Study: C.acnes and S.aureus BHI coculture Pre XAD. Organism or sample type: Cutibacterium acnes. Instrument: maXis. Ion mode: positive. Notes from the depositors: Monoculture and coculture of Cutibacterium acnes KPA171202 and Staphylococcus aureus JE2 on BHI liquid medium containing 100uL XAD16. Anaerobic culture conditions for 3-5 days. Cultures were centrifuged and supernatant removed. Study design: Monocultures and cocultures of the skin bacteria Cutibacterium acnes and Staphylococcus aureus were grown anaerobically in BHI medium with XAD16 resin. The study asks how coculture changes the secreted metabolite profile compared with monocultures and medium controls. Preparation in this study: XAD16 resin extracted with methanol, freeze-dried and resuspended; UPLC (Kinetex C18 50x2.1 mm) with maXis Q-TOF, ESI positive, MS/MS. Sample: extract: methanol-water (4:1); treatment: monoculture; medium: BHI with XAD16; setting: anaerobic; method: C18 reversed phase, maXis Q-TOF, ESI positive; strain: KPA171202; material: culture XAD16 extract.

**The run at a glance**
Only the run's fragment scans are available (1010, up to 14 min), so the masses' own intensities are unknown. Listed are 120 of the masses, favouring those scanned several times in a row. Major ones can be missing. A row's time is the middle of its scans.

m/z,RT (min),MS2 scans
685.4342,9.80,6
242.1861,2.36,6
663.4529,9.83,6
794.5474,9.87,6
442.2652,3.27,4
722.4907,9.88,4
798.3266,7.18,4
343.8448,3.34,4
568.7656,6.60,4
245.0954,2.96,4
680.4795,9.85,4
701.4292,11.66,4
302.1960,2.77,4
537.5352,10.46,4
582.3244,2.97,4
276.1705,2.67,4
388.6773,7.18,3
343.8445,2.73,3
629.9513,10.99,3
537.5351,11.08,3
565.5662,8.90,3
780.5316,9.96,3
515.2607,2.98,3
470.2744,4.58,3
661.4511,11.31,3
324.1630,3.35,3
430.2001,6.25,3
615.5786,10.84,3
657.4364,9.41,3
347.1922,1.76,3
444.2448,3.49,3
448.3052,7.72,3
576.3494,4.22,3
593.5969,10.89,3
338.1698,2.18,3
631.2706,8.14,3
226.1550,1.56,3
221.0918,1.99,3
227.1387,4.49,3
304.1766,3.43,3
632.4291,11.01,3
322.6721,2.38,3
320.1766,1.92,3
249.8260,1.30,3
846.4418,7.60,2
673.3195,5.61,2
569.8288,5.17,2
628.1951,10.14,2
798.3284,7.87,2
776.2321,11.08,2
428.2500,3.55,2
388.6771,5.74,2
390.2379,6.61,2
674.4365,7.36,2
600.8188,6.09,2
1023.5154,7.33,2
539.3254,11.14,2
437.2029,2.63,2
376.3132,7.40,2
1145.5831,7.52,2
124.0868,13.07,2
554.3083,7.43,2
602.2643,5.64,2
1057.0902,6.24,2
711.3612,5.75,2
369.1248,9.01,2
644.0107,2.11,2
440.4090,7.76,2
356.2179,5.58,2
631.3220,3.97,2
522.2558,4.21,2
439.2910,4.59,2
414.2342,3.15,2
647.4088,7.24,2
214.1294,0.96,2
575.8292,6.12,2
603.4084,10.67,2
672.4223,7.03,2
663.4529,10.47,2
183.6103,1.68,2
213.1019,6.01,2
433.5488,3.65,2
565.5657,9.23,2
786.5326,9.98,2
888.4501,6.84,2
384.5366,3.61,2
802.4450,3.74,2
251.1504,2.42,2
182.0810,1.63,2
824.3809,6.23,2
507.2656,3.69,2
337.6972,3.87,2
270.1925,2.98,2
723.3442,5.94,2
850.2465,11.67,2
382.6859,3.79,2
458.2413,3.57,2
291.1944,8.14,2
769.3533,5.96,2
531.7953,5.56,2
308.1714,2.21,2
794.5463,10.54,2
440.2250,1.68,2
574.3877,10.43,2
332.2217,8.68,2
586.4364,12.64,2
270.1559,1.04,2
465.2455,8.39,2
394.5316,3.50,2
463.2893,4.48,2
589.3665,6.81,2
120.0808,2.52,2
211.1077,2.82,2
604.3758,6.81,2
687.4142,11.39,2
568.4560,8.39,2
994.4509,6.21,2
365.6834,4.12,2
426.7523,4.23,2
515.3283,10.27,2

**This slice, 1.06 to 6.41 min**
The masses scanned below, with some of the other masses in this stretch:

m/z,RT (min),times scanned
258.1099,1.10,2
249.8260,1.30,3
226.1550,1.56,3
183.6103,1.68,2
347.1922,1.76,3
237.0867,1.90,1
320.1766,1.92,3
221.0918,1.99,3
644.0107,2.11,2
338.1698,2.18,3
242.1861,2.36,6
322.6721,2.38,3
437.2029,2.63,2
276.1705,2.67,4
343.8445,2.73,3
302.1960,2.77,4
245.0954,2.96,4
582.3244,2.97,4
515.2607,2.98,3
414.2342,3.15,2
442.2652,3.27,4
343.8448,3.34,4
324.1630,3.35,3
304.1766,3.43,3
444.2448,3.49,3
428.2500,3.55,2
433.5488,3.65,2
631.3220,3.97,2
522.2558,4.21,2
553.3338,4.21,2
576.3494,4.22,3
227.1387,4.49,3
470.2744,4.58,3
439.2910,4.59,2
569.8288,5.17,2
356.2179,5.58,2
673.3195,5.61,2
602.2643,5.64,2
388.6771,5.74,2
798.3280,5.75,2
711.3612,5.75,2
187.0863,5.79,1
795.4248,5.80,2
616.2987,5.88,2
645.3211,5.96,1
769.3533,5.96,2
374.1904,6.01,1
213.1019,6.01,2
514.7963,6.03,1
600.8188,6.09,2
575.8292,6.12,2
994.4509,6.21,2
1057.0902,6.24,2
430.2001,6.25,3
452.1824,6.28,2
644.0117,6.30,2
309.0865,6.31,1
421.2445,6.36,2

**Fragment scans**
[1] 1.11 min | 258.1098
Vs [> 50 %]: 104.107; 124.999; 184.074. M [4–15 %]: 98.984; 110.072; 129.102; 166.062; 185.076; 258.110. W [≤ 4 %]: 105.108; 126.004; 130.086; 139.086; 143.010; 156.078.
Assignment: Composition C8H21NO6P+; not identified further. Likely class: Glycerophospholipids.
Peak assignments:
- 98.984 H4O4P+ loss of C8H17NO2
- 104.107 C5H14NO+ loss of C3H7O5P
- 124.999 C2H6O4P+ loss of C6H15NO2
- 166.062 C5H13NO3P+ loss of C3H8O3
- 184.074 C5H15NO4P+ loss of C3H6O2
- 258.110 C8H21NO6P+ (precursor)

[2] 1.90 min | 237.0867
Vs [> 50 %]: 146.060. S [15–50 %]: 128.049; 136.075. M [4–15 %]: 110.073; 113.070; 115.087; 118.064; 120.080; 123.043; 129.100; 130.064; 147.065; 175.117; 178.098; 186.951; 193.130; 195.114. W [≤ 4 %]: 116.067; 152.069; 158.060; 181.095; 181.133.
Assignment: Composition C11H13N2O4+; not identified further.
Peak assignments:
- 113.070 C5H9N2O+ loss of C6H4O3
- 120.080 C8H10N+ loss of C3H3NO4
- 128.049 C9H6N+ loss of C2H7NO4
- 130.064 C9H8N+ loss of C2H5NO4
- 136.075 C8H10NO+ loss of C3H3NO3
- 146.060 C9H8NO+ loss of C2H5NO3
Candidates for C11H12N2O4 [M+H]+, with the chance of each:
- 0.20 3-(3-hydroxy-2-oxo-2,3-dihydro-1H-indol-3-yl)-alanine, NC(CC1(O)C(=O)Nc2ccccc21)C(=O)O
- 0.11 Formylkynurenine, NC(CC(=O)c1ccccc1NC=O)C(=O)O
- 0.69 none of these

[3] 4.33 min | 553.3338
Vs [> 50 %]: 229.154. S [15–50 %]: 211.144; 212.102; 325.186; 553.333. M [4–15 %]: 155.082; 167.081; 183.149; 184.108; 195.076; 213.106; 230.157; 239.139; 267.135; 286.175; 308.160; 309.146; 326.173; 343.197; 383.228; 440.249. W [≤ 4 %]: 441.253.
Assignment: Ion C26H45N6O7+, likely [M+H]+ of C26H44N6O7; structure open.
Peak assignments:
- 155.082 C7H11N2O2+
- 167.081 C8H11N2O2+
- 183.149 C10H19N2O+
- 184.108 C8H14N3O2+
- 195.076 C9H11N2O3+
- 211.144 C11H19N2O2+
- 212.102 C9H14N3O3+
- 229.154 C11H21N2O3+
- 239.139 C12H19N2O3+
- 267.135 C14H15N6+
- 286.175 C13H24N3O4+
- 308.160 C15H22N3O4+
- 325.186 C15H25N4O4+
- 343.197 C15H27N4O5+
- 383.228 C18H31N4O5+ loss of C8H14N2O2
- 440.249 C20H34N5O6+ loss of C6H11NO
- 553.333 C26H45N6O7+ (precursor)

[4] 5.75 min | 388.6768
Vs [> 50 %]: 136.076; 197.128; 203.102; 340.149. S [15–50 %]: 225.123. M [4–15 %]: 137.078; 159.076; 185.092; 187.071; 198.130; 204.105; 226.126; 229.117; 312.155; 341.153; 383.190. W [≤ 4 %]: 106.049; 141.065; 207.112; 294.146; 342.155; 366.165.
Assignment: Low-mass fragments fit 159.076 C6H11N2O3+, 136.076 C8H10NO+.

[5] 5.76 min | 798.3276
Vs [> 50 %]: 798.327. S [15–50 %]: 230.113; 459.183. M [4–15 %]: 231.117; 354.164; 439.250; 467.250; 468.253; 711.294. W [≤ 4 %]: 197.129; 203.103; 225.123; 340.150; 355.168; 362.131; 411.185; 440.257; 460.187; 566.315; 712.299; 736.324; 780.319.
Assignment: Ion C35H49N7NaO13+, likely [M+Na]+ of C35H49N7O13; structure open. Likely class: Polypeptides. This ion alone may not settle the call.
Peak assignments:
- 197.129 C10H17N2O2+
- 225.123 C11H17N2O3+
- 439.250 C16H35N6O8+
- 711.294 C32H44N6NaO11+ loss of C3H5NO2
- 780.319 C35H47N7NaO12+ loss of H2O
- 798.327 C35H49N7NaO13+ (precursor)

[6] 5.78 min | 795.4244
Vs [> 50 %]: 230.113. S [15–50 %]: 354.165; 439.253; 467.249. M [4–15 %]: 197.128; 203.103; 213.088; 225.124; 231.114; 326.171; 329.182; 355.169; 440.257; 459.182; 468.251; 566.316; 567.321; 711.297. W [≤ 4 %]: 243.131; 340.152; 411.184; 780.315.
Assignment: Ion C36H59N8O12+, likely [M+H]+ of C36H58N8O12; structure open.
Peak assignments:
- 197.128 C10H17N2O2+
- 203.103 C8H15N2O4+
- 213.088 C10H9N6+
- 225.124 C11H17N2O3+
- 230.113 C9H16N3O4+
- 354.165 C16H24N3O6+
- 459.182 C17H27N6O9+
- 566.316 C26H48NO12+
Candidates for C36H58N8O12 [M+H]+, with the chance of each:
- 0.08 CCC(C)C(NC(=O)C(CCC(=O)O)NC(=O)C(CC(C)C)NC(=O)C1CCC(=O)N1)C(=O)NC(C(=O)N1CCCC1C(=O)NC(CC(N)=O)C(=O)O)C(C)C (in silico)
- 0.03 CCC(C)C(NC(=O)C1CCC(=O)N1)C(=O)NC(CCC(=O)O)C(=O)NC(C(=O)NC(C(=O)N1CCCC1C(=O)NC(CC(N)=O)C(=O)O)C(C)C)C(C)CC (in silico)
- 0.89 none of these

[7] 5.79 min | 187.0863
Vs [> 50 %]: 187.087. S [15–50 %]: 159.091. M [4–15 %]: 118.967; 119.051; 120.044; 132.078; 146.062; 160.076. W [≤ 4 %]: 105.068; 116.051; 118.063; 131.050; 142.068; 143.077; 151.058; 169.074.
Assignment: Ion C11H11N2O+, likely [M+H]+ of C11H10N2O; structure open.

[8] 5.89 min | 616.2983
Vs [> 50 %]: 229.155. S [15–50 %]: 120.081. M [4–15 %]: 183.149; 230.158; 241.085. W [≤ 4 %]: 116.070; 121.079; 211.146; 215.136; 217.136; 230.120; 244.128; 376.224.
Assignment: Ion C30H42N5O9+, likely [M+H]+ of C30H41N5O9; structure open.
Peak assignments:
- 120.081 C8H10N+
- 183.149 C10H19N2O+
- 229.155 C11H21N2O3+
- 241.085 C15H13O3+
Candidates for C30H41N5O9 [M+H]+, with the chance of each:
- 0.07 CCC(C)C(NC(=O)C1CCCN1C(=O)C(Cc1ccccc1)NC(=O)C(CCC(=O)O)NC(=O)C1CCC(=O)N1)C(=O)O (in silico)
- 0.04 CC(C)CC(NC(=O)C1CCCN1C(=O)C(Cc1ccccc1)NC(=O)C(CCC(=O)O)NC(=O)C1CCC(=O)N1)C(=O)O (in silico)
- 0.89 none of these

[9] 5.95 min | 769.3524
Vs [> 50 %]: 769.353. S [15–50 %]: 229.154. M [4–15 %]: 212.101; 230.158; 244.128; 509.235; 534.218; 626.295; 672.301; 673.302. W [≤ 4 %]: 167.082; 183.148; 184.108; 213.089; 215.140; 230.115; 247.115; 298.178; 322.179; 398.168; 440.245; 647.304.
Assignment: Ion C39H50N6NaO9+, likely [M+Na]+ of C39H50N6O9; structure open. Likely class: Polypeptides. This ion alone may not settle the call.
Peak assignments:
- 167.082 C8H11N2O2+
- 183.148 C10H19N2O+
- 184.108 C8H14N3O2+
- 213.089 C12H11N3O+•
- 215.140 C13H20NaO+
- 229.154 C11H21N2O3+
- 230.115 C12H17NNaO2+
- 322.179 C21H24NO2+
- 398.168 C19H25N3NaO5+
- 647.304 C33H44N4NaO8+ loss of C6H6N2O
- 769.353 C39H50N6NaO9+ (precursor)

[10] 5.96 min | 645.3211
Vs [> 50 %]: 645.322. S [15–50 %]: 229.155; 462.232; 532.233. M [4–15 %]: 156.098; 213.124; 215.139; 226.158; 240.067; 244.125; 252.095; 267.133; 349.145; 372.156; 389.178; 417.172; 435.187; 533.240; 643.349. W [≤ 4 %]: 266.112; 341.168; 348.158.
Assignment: Ion C29H46N6NaO9+, likely [M+Na]+ of C29H46N6O9; structure open.
Peak assignments:
- 213.124 C13H18NaO+
- 215.139 C10H19N2O3+
- 226.158 C16H20N+
- 244.125 C5H18N5O6+
- 252.095 C9H15N3NaO4+
- 341.168 C14H26N2NaO6+
- 417.172 C15H25N6O8+
- 462.232 C20H33N5NaO6+ loss of C9H13NO3
- 645.322 C29H46N6NaO9+ (precursor)

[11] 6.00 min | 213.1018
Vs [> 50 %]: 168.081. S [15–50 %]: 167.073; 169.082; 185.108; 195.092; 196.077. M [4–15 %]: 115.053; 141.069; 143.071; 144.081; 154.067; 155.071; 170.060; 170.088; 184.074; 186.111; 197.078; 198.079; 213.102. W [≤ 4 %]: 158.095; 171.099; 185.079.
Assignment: Ion formula probably C13H13N2O+. This spectrum alone may not be enough to confirm it.
Peak assignments:
- 141.069 C11H9+ loss of C2H4N2O
- 144.081 C10H10N+ loss of C3H3NO
- 167.073 C12H9N+•
- 168.081 C12H10N+ loss of CH3NO
- 170.060 C11H8NO+ loss of C2H5N
- 195.092 C13H11N2+ loss of H2O
- 213.102 C13H13N2O+ (precursor)

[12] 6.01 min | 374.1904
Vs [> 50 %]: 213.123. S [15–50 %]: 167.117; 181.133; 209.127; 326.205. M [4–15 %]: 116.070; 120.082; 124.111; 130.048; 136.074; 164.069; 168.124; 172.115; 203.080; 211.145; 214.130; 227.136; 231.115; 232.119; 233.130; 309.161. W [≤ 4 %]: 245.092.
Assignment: Low-mass fragments fit 167.117 C9H15N2O+, 124.111 C8H14N+, 116.070 C5H10NO2+.

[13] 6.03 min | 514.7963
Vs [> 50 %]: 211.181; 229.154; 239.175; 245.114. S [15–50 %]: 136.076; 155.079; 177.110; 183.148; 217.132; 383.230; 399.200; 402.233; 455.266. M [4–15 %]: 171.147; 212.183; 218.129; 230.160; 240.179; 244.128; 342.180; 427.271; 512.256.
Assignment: Unassigned.

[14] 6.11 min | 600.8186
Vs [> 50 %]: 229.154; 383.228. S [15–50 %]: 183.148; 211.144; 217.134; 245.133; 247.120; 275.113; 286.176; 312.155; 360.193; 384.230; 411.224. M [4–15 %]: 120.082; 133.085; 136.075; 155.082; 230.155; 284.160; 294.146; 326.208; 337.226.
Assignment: Low-mass fragments fit 155.082 C7H11N2O2+, 136.075 C8H10NO+.

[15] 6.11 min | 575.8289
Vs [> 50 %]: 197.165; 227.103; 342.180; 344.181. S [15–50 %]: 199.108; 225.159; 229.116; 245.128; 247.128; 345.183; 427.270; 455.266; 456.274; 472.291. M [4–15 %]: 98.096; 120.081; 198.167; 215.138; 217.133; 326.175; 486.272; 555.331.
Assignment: Low-mass fragments fit 120.081 C8H10N+, 98.096 C6H12N+.

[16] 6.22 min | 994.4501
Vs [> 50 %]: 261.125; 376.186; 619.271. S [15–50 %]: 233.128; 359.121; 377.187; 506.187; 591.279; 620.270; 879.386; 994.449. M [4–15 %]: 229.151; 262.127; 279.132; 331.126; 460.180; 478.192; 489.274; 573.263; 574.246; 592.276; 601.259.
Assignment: Ion formula probably C47H64N9O15+.
Peak assignments:
- 233.128 C13H17N2O2+
- 261.125 C17H15N3+•
- 279.132 C10H15N8O2+
- 331.126 C13H15N8O3+
- 359.121 C14H15N8O4+
- 377.187 C11H29N4O10+
- 879.386 C42H55N8O13+ loss of C5H9NO2
- 994.449 C47H64N9O15+ (precursor)

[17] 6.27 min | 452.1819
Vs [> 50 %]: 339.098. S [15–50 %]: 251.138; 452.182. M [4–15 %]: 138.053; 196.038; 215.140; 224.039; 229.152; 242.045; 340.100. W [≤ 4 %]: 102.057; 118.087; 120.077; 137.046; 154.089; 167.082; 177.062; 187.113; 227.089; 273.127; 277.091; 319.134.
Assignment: Ion C19H31N3NaO6S+, likely [M+Na]+ of C19H31N3O6S; structure open. Likely class: Carboxylic acids and derivatives.
Peak assignments:
- 138.053 C5H9NNaO2+
- 215.140 C13H20NaO+
- 229.152 C9H22N2NaO3+
- 339.098 C13H20N2NaO5S+ loss of C6H11NO
- 452.182 C19H31N3NaO6S+ (precursor)

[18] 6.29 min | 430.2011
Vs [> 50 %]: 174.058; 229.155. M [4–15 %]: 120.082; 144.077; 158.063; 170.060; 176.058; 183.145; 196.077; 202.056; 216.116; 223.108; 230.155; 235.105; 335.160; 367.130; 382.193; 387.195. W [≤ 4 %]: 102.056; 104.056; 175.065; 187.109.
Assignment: Appears at about the same time as scan 17, and the two masses fit one molecule, C19H31N3O6S, as [M+Na]+ there and [M+H]+ here. That would make the ion C19H32N3O6S+.
Peak assignments:
- 144.077 C5H10N3O2+
- 158.063 C7H12NOS+
- 170.060 C11H8NO+
- 174.058 C7H12NO2S+
- 216.116 C9H18N3OS+
- 223.108 C11H15N2O3+
- 229.155 C11H21N2O3+
- 335.160 C17H23N2O5+
- 387.195 C18H31N2O5S+ loss of HNCO

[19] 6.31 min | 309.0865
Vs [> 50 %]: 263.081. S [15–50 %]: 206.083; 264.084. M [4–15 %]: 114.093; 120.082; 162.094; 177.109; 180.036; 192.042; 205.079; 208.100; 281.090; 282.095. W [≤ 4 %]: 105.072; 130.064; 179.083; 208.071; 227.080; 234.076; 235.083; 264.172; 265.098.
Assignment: Ion C17H13N2O4+, likely [M+H]+ of C17H12N2O4; structure open.
Peak assignments:
- 206.083 C14H10N2+•
- 263.081 C16H11N2O2+ loss of CH2O2
Candidates for C17H12N2O4 [M+H]+, with the chance of each:
- 0.47 Flazin, O=C(O)c1cc2c([nH]c3ccccc32)c(-c2ccc(CO)o2)n1
- 0.53 none of these

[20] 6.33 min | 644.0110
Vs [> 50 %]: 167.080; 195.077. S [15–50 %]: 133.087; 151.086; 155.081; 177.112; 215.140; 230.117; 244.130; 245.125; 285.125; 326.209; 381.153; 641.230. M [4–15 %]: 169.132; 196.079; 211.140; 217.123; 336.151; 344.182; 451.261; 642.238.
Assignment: Low-mass fragments fit 155.081 C7H11N2O2+, 151.086 C8H11N2O+.

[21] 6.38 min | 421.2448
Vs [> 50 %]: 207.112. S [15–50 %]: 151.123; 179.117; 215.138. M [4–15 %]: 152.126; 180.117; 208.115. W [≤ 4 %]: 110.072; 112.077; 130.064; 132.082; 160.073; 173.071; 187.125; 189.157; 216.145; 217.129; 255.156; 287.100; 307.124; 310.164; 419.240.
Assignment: Ion C21H33N4O5+, likely [M+H]+ of C21H32N4O5; structure open. Likely class: Carboxylic acids and derivatives.
Peak assignments:
- 151.123 C9H15N2+
- 179.117 C10H15N2O+
- 207.112 C11H15N2O2+
- 215.138 C10H19N2O3+

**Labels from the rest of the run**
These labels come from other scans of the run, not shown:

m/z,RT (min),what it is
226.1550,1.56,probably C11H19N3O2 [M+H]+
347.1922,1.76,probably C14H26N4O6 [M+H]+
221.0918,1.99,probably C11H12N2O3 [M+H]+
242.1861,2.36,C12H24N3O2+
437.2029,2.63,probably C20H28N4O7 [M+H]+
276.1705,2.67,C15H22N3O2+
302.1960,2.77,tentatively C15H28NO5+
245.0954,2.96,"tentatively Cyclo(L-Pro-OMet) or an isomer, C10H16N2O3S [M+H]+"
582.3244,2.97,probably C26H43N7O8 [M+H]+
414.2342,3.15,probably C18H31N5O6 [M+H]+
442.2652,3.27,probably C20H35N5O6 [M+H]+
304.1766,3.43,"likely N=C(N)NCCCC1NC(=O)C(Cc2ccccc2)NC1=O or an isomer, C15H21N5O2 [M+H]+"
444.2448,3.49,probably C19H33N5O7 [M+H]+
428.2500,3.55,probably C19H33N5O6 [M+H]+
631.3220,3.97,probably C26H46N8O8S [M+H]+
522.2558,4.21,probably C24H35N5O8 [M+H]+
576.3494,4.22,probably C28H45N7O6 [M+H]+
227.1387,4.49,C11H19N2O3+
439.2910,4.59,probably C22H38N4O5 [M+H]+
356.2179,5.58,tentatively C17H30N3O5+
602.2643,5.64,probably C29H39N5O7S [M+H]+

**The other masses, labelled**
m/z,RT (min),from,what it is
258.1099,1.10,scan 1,C8H21NO6P+
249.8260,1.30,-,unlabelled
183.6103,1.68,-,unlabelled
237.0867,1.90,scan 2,C11H13N2O4+
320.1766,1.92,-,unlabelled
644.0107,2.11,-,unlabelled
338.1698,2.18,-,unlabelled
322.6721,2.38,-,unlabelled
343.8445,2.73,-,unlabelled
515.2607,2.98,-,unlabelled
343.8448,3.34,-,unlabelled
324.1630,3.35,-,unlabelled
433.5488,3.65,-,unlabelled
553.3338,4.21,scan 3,probably C26H44N6O7 [M+H]+
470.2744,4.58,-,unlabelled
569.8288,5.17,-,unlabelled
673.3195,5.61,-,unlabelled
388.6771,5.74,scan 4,unlabelled
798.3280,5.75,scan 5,probably C35H49N7O13 [M+Na]+
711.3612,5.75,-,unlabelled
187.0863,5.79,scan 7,probably C11H10N2O [M+H]+
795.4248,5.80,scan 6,probably C36H58N8O12 [M+H]+
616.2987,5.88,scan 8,probably C30H41N5O9 [M+H]+
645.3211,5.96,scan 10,probably C29H46N6O9 [M+Na]+
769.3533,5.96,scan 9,probably C39H50N6O9 [M+Na]+
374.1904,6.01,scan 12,unlabelled
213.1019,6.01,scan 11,tentatively C13H13N2O+
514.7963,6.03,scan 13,unlabelled
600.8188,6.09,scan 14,unlabelled
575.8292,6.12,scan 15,unlabelled
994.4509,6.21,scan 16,tentatively C47H64N9O15+
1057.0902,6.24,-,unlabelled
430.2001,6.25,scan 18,probably C19H31N3O6S [M+H]+
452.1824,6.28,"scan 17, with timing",probably [M+Na]+ of the molecule that gives 430.2001 (C19H31N3O6S)
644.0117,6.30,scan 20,unlabelled
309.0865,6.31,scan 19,probably C17H12N2O4 [M+H]+
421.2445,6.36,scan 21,probably C21H32N4O5 [M+H]+

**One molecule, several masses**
- At 6.25 min, 2 masses probably come from one molecule, C19H31N3O6S: 430.2001 [M+H]+ and 452.1824 [M+Na]+.